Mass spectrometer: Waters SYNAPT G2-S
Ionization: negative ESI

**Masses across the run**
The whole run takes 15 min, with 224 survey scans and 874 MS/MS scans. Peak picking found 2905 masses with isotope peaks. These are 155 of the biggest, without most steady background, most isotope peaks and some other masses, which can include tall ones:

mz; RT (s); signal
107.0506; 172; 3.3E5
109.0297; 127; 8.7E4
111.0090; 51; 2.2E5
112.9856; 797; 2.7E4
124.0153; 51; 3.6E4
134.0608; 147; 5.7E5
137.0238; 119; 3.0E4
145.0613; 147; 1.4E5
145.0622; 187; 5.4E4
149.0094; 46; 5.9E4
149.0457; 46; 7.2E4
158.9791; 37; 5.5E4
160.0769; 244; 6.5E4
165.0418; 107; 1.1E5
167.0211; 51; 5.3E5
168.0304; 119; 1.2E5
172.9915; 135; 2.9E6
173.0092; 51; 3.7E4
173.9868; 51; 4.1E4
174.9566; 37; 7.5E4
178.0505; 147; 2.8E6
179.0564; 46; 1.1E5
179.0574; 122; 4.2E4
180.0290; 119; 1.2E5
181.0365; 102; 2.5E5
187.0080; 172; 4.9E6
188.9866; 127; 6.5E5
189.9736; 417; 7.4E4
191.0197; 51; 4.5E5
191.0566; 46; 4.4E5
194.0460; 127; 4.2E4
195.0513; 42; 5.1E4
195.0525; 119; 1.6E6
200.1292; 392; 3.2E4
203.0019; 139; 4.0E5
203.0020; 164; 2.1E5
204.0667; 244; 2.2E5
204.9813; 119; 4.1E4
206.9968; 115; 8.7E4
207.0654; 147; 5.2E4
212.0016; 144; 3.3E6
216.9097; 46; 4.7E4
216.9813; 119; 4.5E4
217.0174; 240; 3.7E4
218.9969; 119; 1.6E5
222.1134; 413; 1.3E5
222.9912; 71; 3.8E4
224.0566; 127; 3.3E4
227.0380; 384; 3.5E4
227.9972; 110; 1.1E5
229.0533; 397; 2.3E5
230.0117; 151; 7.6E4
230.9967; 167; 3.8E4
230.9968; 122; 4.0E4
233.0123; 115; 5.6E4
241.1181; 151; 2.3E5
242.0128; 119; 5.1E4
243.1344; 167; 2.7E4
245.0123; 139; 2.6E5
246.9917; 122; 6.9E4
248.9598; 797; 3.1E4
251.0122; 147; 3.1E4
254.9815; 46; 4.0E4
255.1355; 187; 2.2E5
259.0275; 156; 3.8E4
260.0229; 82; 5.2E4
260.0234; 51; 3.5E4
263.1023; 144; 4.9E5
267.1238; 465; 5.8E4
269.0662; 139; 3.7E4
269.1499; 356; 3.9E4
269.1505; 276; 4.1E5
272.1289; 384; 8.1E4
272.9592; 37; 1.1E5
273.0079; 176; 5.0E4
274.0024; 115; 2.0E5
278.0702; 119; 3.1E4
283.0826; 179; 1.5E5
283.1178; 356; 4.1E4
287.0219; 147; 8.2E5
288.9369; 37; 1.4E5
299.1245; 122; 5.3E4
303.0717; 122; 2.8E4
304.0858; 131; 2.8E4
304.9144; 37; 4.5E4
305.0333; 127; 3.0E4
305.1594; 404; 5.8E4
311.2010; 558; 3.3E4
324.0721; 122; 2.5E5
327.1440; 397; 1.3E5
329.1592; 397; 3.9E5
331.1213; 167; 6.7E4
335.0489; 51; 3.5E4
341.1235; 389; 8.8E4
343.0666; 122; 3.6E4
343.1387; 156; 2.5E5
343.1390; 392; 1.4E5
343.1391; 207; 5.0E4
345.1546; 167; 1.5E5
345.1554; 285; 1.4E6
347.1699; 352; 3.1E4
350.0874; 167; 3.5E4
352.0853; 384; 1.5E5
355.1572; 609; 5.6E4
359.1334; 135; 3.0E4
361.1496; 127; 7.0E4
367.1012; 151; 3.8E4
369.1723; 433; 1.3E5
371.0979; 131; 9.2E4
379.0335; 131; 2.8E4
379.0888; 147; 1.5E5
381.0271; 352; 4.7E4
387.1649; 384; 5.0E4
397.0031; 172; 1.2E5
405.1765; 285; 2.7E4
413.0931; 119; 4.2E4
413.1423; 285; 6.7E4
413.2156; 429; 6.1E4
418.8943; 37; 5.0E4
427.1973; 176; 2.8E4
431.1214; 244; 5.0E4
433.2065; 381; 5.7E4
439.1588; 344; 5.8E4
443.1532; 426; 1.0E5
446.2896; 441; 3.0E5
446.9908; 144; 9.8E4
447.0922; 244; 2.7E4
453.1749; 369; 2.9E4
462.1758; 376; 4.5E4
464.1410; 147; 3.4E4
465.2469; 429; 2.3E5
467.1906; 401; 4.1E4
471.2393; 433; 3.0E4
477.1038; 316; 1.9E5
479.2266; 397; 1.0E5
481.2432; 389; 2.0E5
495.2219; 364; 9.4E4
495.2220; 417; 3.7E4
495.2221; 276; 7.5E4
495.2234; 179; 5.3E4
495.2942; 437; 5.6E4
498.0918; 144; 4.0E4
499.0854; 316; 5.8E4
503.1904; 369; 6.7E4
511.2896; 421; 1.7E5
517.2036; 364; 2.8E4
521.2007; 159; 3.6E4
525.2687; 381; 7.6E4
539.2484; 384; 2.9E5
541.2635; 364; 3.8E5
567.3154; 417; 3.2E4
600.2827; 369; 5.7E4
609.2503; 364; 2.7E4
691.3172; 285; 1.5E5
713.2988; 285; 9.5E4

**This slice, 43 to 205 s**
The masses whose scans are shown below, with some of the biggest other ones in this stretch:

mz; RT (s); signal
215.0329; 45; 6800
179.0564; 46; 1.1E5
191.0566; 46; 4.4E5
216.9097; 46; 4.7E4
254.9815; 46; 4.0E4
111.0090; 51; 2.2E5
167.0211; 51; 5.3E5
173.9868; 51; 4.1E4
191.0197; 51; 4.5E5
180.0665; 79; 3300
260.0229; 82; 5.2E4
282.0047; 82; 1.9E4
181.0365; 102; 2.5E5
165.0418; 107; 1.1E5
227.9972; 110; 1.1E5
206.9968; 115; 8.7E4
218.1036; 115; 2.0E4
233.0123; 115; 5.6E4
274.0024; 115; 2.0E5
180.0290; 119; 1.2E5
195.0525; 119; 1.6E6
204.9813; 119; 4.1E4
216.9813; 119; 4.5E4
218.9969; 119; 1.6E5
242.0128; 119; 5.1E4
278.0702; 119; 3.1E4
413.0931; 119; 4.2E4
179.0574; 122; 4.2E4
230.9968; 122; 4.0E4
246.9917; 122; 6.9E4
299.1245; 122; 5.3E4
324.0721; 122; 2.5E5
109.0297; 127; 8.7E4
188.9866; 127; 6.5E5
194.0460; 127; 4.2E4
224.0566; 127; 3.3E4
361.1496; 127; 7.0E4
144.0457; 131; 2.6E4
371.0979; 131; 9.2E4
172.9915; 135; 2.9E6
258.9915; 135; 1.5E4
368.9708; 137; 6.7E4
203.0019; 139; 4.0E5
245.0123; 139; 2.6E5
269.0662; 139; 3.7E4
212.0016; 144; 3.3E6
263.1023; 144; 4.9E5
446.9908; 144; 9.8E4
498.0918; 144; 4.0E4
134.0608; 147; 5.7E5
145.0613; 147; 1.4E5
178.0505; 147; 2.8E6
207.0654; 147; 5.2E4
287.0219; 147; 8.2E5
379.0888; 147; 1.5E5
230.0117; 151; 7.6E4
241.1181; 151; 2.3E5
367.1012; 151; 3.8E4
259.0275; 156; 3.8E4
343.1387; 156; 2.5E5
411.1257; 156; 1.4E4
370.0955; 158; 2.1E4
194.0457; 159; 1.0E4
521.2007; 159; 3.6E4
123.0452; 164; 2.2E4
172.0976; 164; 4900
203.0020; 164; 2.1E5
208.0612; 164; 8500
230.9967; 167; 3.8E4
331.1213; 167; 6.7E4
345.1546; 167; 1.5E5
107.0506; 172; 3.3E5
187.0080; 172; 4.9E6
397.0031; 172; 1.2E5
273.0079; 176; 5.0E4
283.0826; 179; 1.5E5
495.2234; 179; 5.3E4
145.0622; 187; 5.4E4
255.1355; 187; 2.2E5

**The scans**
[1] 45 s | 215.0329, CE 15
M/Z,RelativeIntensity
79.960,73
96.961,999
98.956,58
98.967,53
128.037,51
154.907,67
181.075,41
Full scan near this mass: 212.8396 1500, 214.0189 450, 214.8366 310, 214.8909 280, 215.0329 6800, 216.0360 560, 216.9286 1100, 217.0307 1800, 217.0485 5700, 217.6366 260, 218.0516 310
The ion is C6H12ClO6-. Another ion of the same compound would help confirm this. Much of the strong signal is not assigned to this ion.

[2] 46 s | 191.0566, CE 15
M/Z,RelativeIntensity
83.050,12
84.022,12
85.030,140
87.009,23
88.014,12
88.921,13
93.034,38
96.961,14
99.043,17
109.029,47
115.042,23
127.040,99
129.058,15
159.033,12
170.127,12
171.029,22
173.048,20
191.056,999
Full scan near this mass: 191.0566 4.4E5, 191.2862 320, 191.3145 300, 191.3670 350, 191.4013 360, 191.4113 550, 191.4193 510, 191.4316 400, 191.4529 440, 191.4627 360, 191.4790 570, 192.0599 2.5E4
[M-H]- of C7H12O6; a weak lead is Quinic acid, O=C(O)C1(O)CC(O)C(O)C(O)C1 or something close to it. (p = 0.52).
Assigned peaks: 83.050 = C5H7O- loss of C2H4O5; 85.030 = C4H5O2- loss of C3H6O4; 87.009 = C3H3O3- loss of C4H8O3; 93.034 = C6H5O-; 109.029 = C6H5O2-; 127.040 = C6H7O3- loss of CH2O2 + H2O; 191.056 = precursor
Structure candidates for C7H12O6 [M-H]-, most likely first: 32% Quinic acid, O=C(O)C1(O)CC(O)C(O)C(O)C1; 9% 1,2,2,3-tetrahydroxycyclohexane-1-carboxylic acid, O=C(O)C1(O)CCCC(O)C1(O)O; 8% bicyclo[3.1.1]heptane-1,2,3,4,5,6-hexol, OC1C(O)C2(O)CC(O)(C1O)C2O; 51% other

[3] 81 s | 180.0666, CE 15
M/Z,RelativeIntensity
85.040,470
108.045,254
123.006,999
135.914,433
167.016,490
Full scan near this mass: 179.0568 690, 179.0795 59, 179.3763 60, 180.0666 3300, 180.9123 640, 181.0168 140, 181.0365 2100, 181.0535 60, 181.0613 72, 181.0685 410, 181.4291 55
The ion is C9H10NO3-. This scan alone may not settle the call. Much of the strong signal is not assigned to this ion.

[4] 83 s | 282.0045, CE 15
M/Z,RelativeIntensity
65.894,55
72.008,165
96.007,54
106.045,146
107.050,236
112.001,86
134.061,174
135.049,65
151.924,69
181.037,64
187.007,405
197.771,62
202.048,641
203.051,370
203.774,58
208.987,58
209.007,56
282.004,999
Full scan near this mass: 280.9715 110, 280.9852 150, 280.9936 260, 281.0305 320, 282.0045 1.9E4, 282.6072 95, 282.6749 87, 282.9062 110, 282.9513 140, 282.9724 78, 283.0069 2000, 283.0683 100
The ion is C9H9NNaO6S-. (p = 0.98). Likely class: Carboxylic acids and derivatives. Another ion of the same compound would help confirm this.
Assigned peaks: 72.008 = C2H2NO2-; 96.007 = C2H3NNaO2- loss of C7H6O4S; 107.050 = C7H7O- loss of C2H2NNaO5S; 112.001 = C2H3NNaO3- loss of C7H6O3S; 134.061 = C8H8NO- loss of CHNaO5S; 187.007 = C7H7O4S- loss of C2H2NNaO2; 202.048 = C9H9NNaO3- loss of SO3; 209.007 = C7H6NaO6- loss of C2H3NS; 282.004 = precursor

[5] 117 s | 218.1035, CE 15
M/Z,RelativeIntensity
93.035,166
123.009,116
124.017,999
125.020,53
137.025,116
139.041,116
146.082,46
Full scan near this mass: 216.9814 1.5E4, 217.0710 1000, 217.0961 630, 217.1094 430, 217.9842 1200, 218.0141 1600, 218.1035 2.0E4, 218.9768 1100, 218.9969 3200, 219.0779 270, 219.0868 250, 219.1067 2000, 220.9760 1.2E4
[M-H]- of C9H17NO5, probably pantothenic acid, CC(C)(CO)C(O)C(=O)NCCC(=O)O. (p = 0.73). Likely class: Organooxygen compounds.
Assigned peaks: 93.035 = C6H5O-; 137.025 = C7H5O3-; 139.041 = C7H7O3-; 146.082 = C6H12NO3- loss of C3H4O2
Structure candidates for C9H17NO5 [M-H]-, most likely first: 73% pantothenic acid, CC(C)(CO)C(O)C(=O)NCCC(=O)O; 27% other

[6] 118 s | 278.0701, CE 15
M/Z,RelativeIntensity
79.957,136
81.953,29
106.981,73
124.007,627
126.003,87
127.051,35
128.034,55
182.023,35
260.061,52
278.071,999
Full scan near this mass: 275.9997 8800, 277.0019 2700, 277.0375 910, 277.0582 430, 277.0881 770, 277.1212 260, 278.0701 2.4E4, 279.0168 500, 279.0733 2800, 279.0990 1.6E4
Likely formula C10H17NO6S ([M-H]-, ion C10H16NO6S-). (p = 0.88).
Assigned peaks: 106.981 = C2H3O3S- loss of C8H13NO3; 124.007 = C2H6NO3S- loss of C8H10O3; 128.034 = C5H6NO3- loss of C5H10O3S; 260.061 = C10H14NO5S- loss of H2O; 278.071 = precursor

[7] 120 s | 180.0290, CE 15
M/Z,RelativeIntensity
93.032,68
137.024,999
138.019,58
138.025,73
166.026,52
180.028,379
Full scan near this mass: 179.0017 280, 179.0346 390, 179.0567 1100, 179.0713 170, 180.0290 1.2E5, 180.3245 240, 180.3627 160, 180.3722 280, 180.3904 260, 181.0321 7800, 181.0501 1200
Losses from the precursor: HNCO to 137.024. Ranked ion formulas (unconfirmed): C8H6NO4-, score 0.91. The first would be C8H7NO4 as [M-H]-. Assuming C8H6NO4-: peaks explained: 138.019 C6H4NO3-, 137.024 C7H5O3-. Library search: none.

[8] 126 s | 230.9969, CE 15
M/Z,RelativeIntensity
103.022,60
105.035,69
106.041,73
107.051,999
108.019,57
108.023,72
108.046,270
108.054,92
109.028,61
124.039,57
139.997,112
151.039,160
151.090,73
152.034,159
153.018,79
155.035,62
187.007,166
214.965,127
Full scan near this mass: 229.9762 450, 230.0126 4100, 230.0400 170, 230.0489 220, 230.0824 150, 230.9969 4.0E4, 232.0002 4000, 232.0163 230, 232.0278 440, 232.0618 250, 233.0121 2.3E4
Likely formula C8H8O6S ([M-H]-, ion C8H7O6S-). (p = 0.78).
Assigned peaks: 105.035 = C7H5O- loss of CH2O5S; 107.051 = C7H7O- loss of CO5S; 109.028 = C6H5O2- loss of C2H2O4S; 151.039 = C8H7O3- loss of SO3; 155.035 = C7H7O4- loss of CO2S; 187.007 = C7H7O4S- loss of CO2

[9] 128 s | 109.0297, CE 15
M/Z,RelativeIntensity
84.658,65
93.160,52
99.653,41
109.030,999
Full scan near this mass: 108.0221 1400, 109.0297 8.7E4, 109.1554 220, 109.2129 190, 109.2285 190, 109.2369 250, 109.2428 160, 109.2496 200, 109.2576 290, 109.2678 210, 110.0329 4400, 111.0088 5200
The ion is C6H5O2-. May be an in-source fragment.

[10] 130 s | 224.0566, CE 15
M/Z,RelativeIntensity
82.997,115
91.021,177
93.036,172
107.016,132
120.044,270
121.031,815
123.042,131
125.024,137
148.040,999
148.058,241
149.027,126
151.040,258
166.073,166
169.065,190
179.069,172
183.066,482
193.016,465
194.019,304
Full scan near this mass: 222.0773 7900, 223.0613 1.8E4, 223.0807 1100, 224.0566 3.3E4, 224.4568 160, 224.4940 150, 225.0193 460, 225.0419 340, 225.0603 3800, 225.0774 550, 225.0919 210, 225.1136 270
Ion formula probably C10H10NO5-. (p = 0.58).
Assigned peaks: 93.036 = C6H5O- loss of C4H5NO4; 120.044 = C7H6NO- loss of C3H4O4; 121.031 = C7H5O2- loss of C3H5NO3; 125.024 = C6H5O3- loss of C4H5NO2; 148.040 = C8H6NO2- loss of C2H4O3; 151.040 = C8H7O3- loss of C2H3NO2

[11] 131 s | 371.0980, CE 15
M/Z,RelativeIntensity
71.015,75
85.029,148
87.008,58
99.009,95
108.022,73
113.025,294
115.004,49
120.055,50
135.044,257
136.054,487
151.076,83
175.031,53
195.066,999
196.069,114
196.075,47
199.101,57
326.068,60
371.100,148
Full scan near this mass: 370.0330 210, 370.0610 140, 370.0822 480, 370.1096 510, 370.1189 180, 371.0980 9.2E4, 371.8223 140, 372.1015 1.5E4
Likely formula C16H20O10 ([M-H]-, ion C16H19O10-). (p = 0.88). Likely class: Organooxygen compounds.
Assigned peaks: 71.015 = C3H3O2-; 85.029 = C4H5O2-; 87.008 = C3H3O3-; 99.009 = C4H3O3-; 113.025 = C5H5O3-; 115.004 = C4H3O4-; 135.044 = C8H7O2-; 151.076 = C9H11O2-; 195.066 = C10H11O4- loss of C6H8O6; 371.100 = precursor

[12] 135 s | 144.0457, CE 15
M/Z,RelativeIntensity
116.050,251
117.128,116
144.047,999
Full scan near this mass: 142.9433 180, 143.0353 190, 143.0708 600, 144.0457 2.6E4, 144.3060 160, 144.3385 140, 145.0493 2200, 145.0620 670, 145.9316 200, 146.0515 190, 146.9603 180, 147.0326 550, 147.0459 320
Ion formula probably C9H6NO-. This scan alone may not settle the call. (p = 0.73).
Assigned peaks: 116.050 = C8H6N- loss of CO; 144.047 = precursor
Structure candidates for C9H7NO [M-H]-, most likely first: 22% Indole-3-carboxaldehyde, O=Cc1c[nH]c2ccccc12; 3% 1-isocyanatoethenylbenzene, C=C(N=C=O)c1ccccc1; 3% 3-Acetylbenzonitrile, CC(=O)c1cccc(C#N)c1; 72% other

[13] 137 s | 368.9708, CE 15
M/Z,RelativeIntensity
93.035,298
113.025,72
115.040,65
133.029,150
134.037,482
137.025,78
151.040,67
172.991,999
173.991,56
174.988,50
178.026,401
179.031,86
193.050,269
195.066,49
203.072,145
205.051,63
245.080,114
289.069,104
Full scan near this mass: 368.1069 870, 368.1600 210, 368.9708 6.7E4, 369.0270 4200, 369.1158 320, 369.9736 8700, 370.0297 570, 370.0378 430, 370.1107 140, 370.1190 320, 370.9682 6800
No formula scored well. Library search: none.

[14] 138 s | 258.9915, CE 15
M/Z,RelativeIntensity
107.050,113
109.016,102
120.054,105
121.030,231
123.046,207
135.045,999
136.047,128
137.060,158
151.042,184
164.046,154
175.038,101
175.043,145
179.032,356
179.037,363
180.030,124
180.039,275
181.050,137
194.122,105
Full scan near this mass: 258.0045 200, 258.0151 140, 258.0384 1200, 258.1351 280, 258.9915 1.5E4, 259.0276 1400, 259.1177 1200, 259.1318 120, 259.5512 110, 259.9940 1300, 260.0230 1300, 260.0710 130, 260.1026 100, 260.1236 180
Ion formula probably C9H7O7S-. Much of the strong signal is not assigned to this ion.

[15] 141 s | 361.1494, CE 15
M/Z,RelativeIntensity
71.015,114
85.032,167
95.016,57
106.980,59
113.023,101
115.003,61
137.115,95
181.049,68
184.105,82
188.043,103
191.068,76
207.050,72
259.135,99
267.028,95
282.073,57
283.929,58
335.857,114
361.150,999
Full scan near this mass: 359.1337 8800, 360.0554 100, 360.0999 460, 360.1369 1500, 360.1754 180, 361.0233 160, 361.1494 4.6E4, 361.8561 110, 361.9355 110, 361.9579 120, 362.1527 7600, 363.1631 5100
Ion formula probably C16H25O9-.

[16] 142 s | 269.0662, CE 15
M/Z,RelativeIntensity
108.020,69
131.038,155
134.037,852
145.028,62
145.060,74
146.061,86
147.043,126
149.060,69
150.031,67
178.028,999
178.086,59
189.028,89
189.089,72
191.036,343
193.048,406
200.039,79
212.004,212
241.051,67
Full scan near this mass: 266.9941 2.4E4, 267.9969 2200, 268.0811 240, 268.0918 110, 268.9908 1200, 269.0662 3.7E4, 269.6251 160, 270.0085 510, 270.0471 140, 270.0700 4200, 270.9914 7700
Ion formula probably C12H13O7-. (p = 0.81).
Assigned peaks: 149.060 = C9H9O2- loss of C3H4O5; 191.036 = C10H7O4- loss of C2H6O3

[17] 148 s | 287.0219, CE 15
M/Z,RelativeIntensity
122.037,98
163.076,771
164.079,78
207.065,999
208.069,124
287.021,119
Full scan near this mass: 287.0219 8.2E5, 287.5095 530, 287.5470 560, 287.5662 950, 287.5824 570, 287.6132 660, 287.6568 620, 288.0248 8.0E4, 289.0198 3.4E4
Likely formula C11H12O7S ([M-H]-, ion C11H11O7S-). (p = 0.84).
Assigned peaks: 163.076 = C10H11O2- loss of CO5S; 207.065 = C11H11O4- loss of SO3; 287.021 = precursor
Structure candidates for C11H12O7S [M-H]-, most likely first: 6% O=C1CCC(Cc2ccc(O)c(OS(=O)(=O)O)c2)O1; 5% O=C1CCC(Cc2ccc(OS(=O)(=O)O)c(O)c2)O1; 89% other

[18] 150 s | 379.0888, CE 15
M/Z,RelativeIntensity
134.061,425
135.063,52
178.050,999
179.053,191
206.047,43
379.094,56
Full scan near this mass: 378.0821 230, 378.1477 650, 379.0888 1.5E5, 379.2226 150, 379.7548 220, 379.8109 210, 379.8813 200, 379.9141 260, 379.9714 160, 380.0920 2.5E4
Likely formula C18H15F3N2O4 ([M-H]-, ion C18H14F3N2O4-). (p = 0.98). Likely class: Benzene and substituted derivatives.
Assigned peaks: 134.061 = C8H8NO-; 206.047 = C10H8NO4- loss of C8H6F3N; 379.094 = precursor

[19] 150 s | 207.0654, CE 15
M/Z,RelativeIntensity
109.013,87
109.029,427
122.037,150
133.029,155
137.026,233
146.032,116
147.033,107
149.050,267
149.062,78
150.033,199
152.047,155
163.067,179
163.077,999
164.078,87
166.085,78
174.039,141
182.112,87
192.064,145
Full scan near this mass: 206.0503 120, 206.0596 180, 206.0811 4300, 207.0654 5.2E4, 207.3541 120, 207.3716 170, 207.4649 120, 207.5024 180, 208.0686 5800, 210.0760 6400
Appears at about the same time as scan 17, which has this ion among its fragments, so it may be a piece formed before the scan. From this scan alone: Ion formula probably C11H11O4-. May be an in-source fragment. (p = 0.71).
Assigned peaks: 109.029 = C6H5O2- loss of C5H6O2; 133.029 = C8H5O2- loss of C3H6O2; 149.062 = C9H9O2- loss of C2H2O2; 163.077 = C10H11O2- loss of CO2

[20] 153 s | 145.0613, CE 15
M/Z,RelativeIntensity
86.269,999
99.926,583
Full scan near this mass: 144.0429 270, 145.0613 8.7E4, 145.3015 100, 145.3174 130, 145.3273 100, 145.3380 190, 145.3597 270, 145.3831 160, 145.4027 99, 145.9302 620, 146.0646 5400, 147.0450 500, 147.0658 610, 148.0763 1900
The ion is C5H9N2O3-. This scan alone may not settle the call. Much of the strong signal is not assigned to this ion.

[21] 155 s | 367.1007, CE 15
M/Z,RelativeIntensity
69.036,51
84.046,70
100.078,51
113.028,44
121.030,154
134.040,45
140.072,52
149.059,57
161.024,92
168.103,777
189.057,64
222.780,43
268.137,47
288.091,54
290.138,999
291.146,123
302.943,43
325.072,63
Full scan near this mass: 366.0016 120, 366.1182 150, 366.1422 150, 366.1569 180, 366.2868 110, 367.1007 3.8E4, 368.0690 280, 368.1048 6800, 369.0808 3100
The ion is C17H19O9-. This scan alone may not settle the call. Much of the strong signal is not assigned to this ion.

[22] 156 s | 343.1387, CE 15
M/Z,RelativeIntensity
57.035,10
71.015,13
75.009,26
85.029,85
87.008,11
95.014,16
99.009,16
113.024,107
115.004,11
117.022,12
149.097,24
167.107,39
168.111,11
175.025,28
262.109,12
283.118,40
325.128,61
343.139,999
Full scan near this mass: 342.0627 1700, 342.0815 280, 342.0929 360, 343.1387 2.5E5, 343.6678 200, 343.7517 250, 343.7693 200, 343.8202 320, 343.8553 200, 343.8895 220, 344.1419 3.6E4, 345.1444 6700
The ion is C16H23O8-. (p = 0.98). Likely class: Organooxygen compounds.
Assigned peaks: 57.035 = C3H5O-; 71.015 = C3H3O2-; 75.009 = C2H3O3-; 85.029 = C4H5O2-; 87.008 = C3H3O3-; 95.014 = C5H3O2-; 99.009 = C4H3O3-; 113.024 = C5H5O3-; 115.004 = C4H3O4-; 149.097 = C10H13O- loss of C6H10O7; 167.107 = C10H15O2- loss of C6H8O6; 175.025 = C6H7O6- loss of C10H16O2; 283.118 = C14H19O6- loss of C2H4O2; 325.128 = C16H21O7- loss of H2O; 343.139 = precursor

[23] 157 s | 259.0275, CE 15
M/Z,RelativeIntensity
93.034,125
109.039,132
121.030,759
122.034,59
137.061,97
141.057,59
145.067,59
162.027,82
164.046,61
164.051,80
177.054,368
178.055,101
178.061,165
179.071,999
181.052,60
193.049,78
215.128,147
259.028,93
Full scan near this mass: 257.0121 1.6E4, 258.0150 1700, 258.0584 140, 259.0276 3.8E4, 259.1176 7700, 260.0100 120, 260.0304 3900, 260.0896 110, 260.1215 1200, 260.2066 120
Ion formula probably C10H11O6S-. (p = 0.79).
Assigned peaks: 93.034 = C6H5O- loss of C4H6O5S; 121.030 = C7H5O2- loss of C3H6O4S; 137.061 = C8H9O2- loss of C2H2O4S; 141.057 = C7H9O3- loss of C3H2O3S; 177.054 = C10H9O3- loss of H2O3S; 179.071 = C10H11O3- loss of SO3; 181.052 = C9H9O4- loss of CH2O2S; 259.028 = precursor

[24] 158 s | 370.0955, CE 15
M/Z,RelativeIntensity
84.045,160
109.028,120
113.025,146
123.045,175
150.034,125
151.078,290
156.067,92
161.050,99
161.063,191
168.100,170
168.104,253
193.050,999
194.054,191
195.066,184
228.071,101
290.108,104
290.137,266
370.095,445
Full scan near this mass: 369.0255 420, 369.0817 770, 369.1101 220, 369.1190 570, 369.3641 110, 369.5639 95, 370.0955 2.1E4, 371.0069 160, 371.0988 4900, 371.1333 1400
Losses from the precursor: SO3 to 290.137. No formula scored well. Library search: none.

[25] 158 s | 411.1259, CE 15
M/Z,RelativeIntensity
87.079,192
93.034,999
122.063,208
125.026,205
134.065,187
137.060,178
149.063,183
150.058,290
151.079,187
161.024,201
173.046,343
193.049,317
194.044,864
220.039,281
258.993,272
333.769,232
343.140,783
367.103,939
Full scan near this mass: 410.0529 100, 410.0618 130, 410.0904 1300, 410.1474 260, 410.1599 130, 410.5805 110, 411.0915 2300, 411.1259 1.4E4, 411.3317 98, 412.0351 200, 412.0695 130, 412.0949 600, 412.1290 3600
Likely formula C16H24O8 ([M-H+HCOONa]-, ion C17H24NaO10-). Another ion of the same compound would help confirm this. (p = 0.91).
Assigned peaks: 93.034 = C6H5O-; 137.060 = C8H9O2-; 161.024 = C9H5O3-; 173.046 = C7H9O5-

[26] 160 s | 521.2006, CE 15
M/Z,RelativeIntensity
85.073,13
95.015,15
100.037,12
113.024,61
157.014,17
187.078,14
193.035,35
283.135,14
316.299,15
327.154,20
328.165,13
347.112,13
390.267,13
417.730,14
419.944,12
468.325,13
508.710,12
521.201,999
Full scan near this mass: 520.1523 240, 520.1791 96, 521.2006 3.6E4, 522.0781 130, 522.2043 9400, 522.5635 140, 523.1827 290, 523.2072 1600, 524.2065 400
Ion formula probably C26H33O11-. This scan alone may not settle the call.

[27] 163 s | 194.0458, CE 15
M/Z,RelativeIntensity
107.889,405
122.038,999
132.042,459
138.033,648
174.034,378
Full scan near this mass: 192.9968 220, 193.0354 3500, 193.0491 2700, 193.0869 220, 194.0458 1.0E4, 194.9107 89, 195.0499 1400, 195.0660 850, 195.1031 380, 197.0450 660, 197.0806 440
Appears at about the same time as scan 25, which has this ion among its fragments, so it may be a piece broken off in the ion source. Without that clue: Likely formula C9H9NO4 ([M-H]-, ion C9H8NO4-). (p = 0.79).
Structure candidates for C9H9NO4 [M-H]-, most likely first: 18% 3-(2-nitrophenyl)propanoic acid, O=C(O)CCc1ccccc1[N+](=O)[O-]; 8% 3-(3-nitrophenyl)propanoic acid, O=C(O)CCc1cccc([N+](=O)[O-])c1; 4% O=C(O)c1cc2c(o1)CCCC2=NO; 70% other

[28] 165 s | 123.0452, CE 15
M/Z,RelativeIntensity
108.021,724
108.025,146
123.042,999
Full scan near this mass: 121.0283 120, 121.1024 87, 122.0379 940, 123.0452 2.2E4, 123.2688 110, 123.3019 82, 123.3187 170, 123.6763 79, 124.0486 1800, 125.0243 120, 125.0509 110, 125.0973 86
Likely formula C7H8O2 ([M-H]-, ion C7H7O2-). This scan alone may not settle the call. (p = 0.90).
Structure candidates for C7H8O2 [M-H]-, most likely first: 47% 4-Methylcatechol, Cc1ccc(O)c(O)c1; 5% Methylhydroquinone, Cc1cc(O)ccc1O; 48% other

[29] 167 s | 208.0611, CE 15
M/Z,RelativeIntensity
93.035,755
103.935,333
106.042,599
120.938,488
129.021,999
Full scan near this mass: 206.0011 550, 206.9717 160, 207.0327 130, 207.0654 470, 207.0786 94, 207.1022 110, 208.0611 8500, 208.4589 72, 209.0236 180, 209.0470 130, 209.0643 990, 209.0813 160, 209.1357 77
Ion formula probably C10H10NO4-. (p = 0.60).
Assigned peaks: 93.035 = C6H5O- loss of C4H5NO3; 129.021 = C5H5O4- loss of C5H5N

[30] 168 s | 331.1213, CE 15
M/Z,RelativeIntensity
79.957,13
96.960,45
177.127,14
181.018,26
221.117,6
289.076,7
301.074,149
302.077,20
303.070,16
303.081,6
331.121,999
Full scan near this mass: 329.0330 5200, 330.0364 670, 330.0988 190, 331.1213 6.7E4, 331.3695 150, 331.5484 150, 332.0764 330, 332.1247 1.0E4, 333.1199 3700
Ion formula probably C15H23O6S-. (p = 0.69).
Assigned peaks: 96.960 = HO4S-; 177.127 = C12H17O- loss of C3H6O5S; 181.018 = C5H9O5S- loss of C10H14O; 221.117 = C13H17O3- loss of C2H6O3S; 289.076 = C12H17O6S- loss of C3H6; 301.074 = C13H17O6S- loss of C2H6; 331.121 = precursor

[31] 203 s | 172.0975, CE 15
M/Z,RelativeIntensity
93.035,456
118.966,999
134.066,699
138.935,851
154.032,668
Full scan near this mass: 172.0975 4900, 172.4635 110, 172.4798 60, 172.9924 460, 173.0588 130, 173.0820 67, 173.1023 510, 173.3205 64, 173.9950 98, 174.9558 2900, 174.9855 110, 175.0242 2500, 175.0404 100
Ion formula probably C8H14NO3-. This scan alone may not settle the call. Much of the strong signal is not assigned to this ion.

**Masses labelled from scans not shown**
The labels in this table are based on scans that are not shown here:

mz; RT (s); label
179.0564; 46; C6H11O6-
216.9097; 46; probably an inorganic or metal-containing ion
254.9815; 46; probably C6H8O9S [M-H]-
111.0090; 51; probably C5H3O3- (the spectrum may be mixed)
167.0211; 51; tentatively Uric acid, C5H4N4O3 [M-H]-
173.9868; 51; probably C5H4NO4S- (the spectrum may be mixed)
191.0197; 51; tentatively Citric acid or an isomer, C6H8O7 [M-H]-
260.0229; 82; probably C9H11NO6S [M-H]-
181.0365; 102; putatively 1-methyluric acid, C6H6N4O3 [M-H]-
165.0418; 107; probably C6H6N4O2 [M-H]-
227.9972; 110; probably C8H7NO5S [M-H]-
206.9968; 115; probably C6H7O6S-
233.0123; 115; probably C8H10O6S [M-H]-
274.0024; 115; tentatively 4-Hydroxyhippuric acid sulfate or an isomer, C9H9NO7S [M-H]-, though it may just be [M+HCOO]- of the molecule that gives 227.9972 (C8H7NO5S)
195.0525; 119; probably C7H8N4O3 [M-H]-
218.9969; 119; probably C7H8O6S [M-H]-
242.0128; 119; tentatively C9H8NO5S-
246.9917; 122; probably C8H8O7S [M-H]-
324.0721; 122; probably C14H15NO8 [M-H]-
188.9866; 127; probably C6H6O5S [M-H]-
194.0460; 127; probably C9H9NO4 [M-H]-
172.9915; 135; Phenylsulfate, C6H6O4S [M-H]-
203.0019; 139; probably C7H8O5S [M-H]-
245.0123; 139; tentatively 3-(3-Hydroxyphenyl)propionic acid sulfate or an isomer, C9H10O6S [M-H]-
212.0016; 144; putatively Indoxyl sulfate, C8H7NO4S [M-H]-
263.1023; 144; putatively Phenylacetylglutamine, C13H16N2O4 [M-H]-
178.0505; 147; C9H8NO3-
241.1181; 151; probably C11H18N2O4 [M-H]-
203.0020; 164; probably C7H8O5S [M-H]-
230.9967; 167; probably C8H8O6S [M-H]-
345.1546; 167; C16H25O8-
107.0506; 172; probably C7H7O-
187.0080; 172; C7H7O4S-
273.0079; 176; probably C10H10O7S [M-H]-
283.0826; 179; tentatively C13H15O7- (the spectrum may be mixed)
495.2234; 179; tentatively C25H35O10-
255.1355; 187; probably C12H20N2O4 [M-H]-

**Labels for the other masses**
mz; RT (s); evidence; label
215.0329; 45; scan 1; probably C6H12ClO6- (the spectrum may be mixed)
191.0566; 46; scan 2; tentatively Quinic acid or an isomer, C7H12O6 [M-H]-
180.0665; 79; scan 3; probably C9H10NO3- (the spectrum may be mixed)
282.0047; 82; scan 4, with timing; probably [M+Na-2H]- of the molecule that gives 260.0229 (C9H11NO6S)
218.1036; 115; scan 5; likely pantothenic acid, C9H17NO5 [M-H]-
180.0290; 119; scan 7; unknown
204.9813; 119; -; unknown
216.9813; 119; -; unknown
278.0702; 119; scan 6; probably C10H17NO6S [M-H]-
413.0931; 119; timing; probably [2M+Na-2H]- of the molecule that gives 195.0525 (C7H8N4O3)
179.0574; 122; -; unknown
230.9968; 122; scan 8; probably C8H8O6S [M-H]-
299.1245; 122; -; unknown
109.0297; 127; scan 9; probably C6H5O2-
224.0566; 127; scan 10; tentatively C10H10NO5-
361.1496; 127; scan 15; tentatively C16H25O9-
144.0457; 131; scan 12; tentatively C9H6NO-
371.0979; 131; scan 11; probably C16H20O10 [M-H]-
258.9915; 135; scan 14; tentatively C9H7O7S- (the spectrum may be mixed)
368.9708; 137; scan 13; unknown
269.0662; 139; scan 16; tentatively C12H13O7-
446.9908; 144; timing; probably [2M+Na-2H]- of the molecule that gives 212.0016 (putatively Indoxyl sulfate)
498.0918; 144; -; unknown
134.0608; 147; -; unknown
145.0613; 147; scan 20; probably C5H9N2O3- (the spectrum may be mixed)
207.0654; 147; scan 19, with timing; C11H11O4-, probably an in-source fragment of the molecule that gives 287.0219 (C11H12O7S)
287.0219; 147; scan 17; probably C11H12O7S [M-H]-
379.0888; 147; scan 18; probably C18H15F3N2O4 [M-H]-
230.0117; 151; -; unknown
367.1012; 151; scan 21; probably C17H19O9- (the spectrum may be mixed)
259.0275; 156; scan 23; tentatively C10H11O6S-
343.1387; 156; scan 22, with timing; probably [M-H]- of the molecule that gives 411.1257 (C16H24O8)
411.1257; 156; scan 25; probably C16H24O8 [M-H+HCOONa]-
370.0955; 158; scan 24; unknown
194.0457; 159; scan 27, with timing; C9H8NO4-, probably an in-source fragment of the molecule that gives 411.1257 (C16H24O8)
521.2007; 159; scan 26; tentatively C26H33O11-
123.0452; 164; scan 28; probably C7H8O2 [M-H]-
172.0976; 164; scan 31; tentatively C8H14NO3- (the spectrum may be mixed)
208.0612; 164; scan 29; tentatively C10H10NO4-
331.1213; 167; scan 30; tentatively C15H23O6S-
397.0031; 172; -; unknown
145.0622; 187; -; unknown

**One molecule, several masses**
- At 82 s, 2 masses probably come from one molecule, C9H11NO6S: 260.0229 [M-H]- and 282.0047 [M+Na-2H]-.
- At 119 s, 2 masses probably come from one molecule, C7H8N4O3: 195.0525 [M-H]- and 413.0931 [2M+Na-2H]-.
- At 144 s, 2 masses probably come from one molecule, putatively Indoxyl sulfate (C8H7NO4S): 212.0016 [M-H]- and 446.9908 [2M+Na-2H]-.
- At 147 s, 2 masses probably come from one molecule, C11H12O7S: 287.0219 [M-H]- and 207.0654 fragment.
- At 156 s, 3 masses probably come from one molecule, C16H24O8: 411.1257 [M-H+HCOONa]-, 343.1387 [M-H]- and 194.0457 fragment.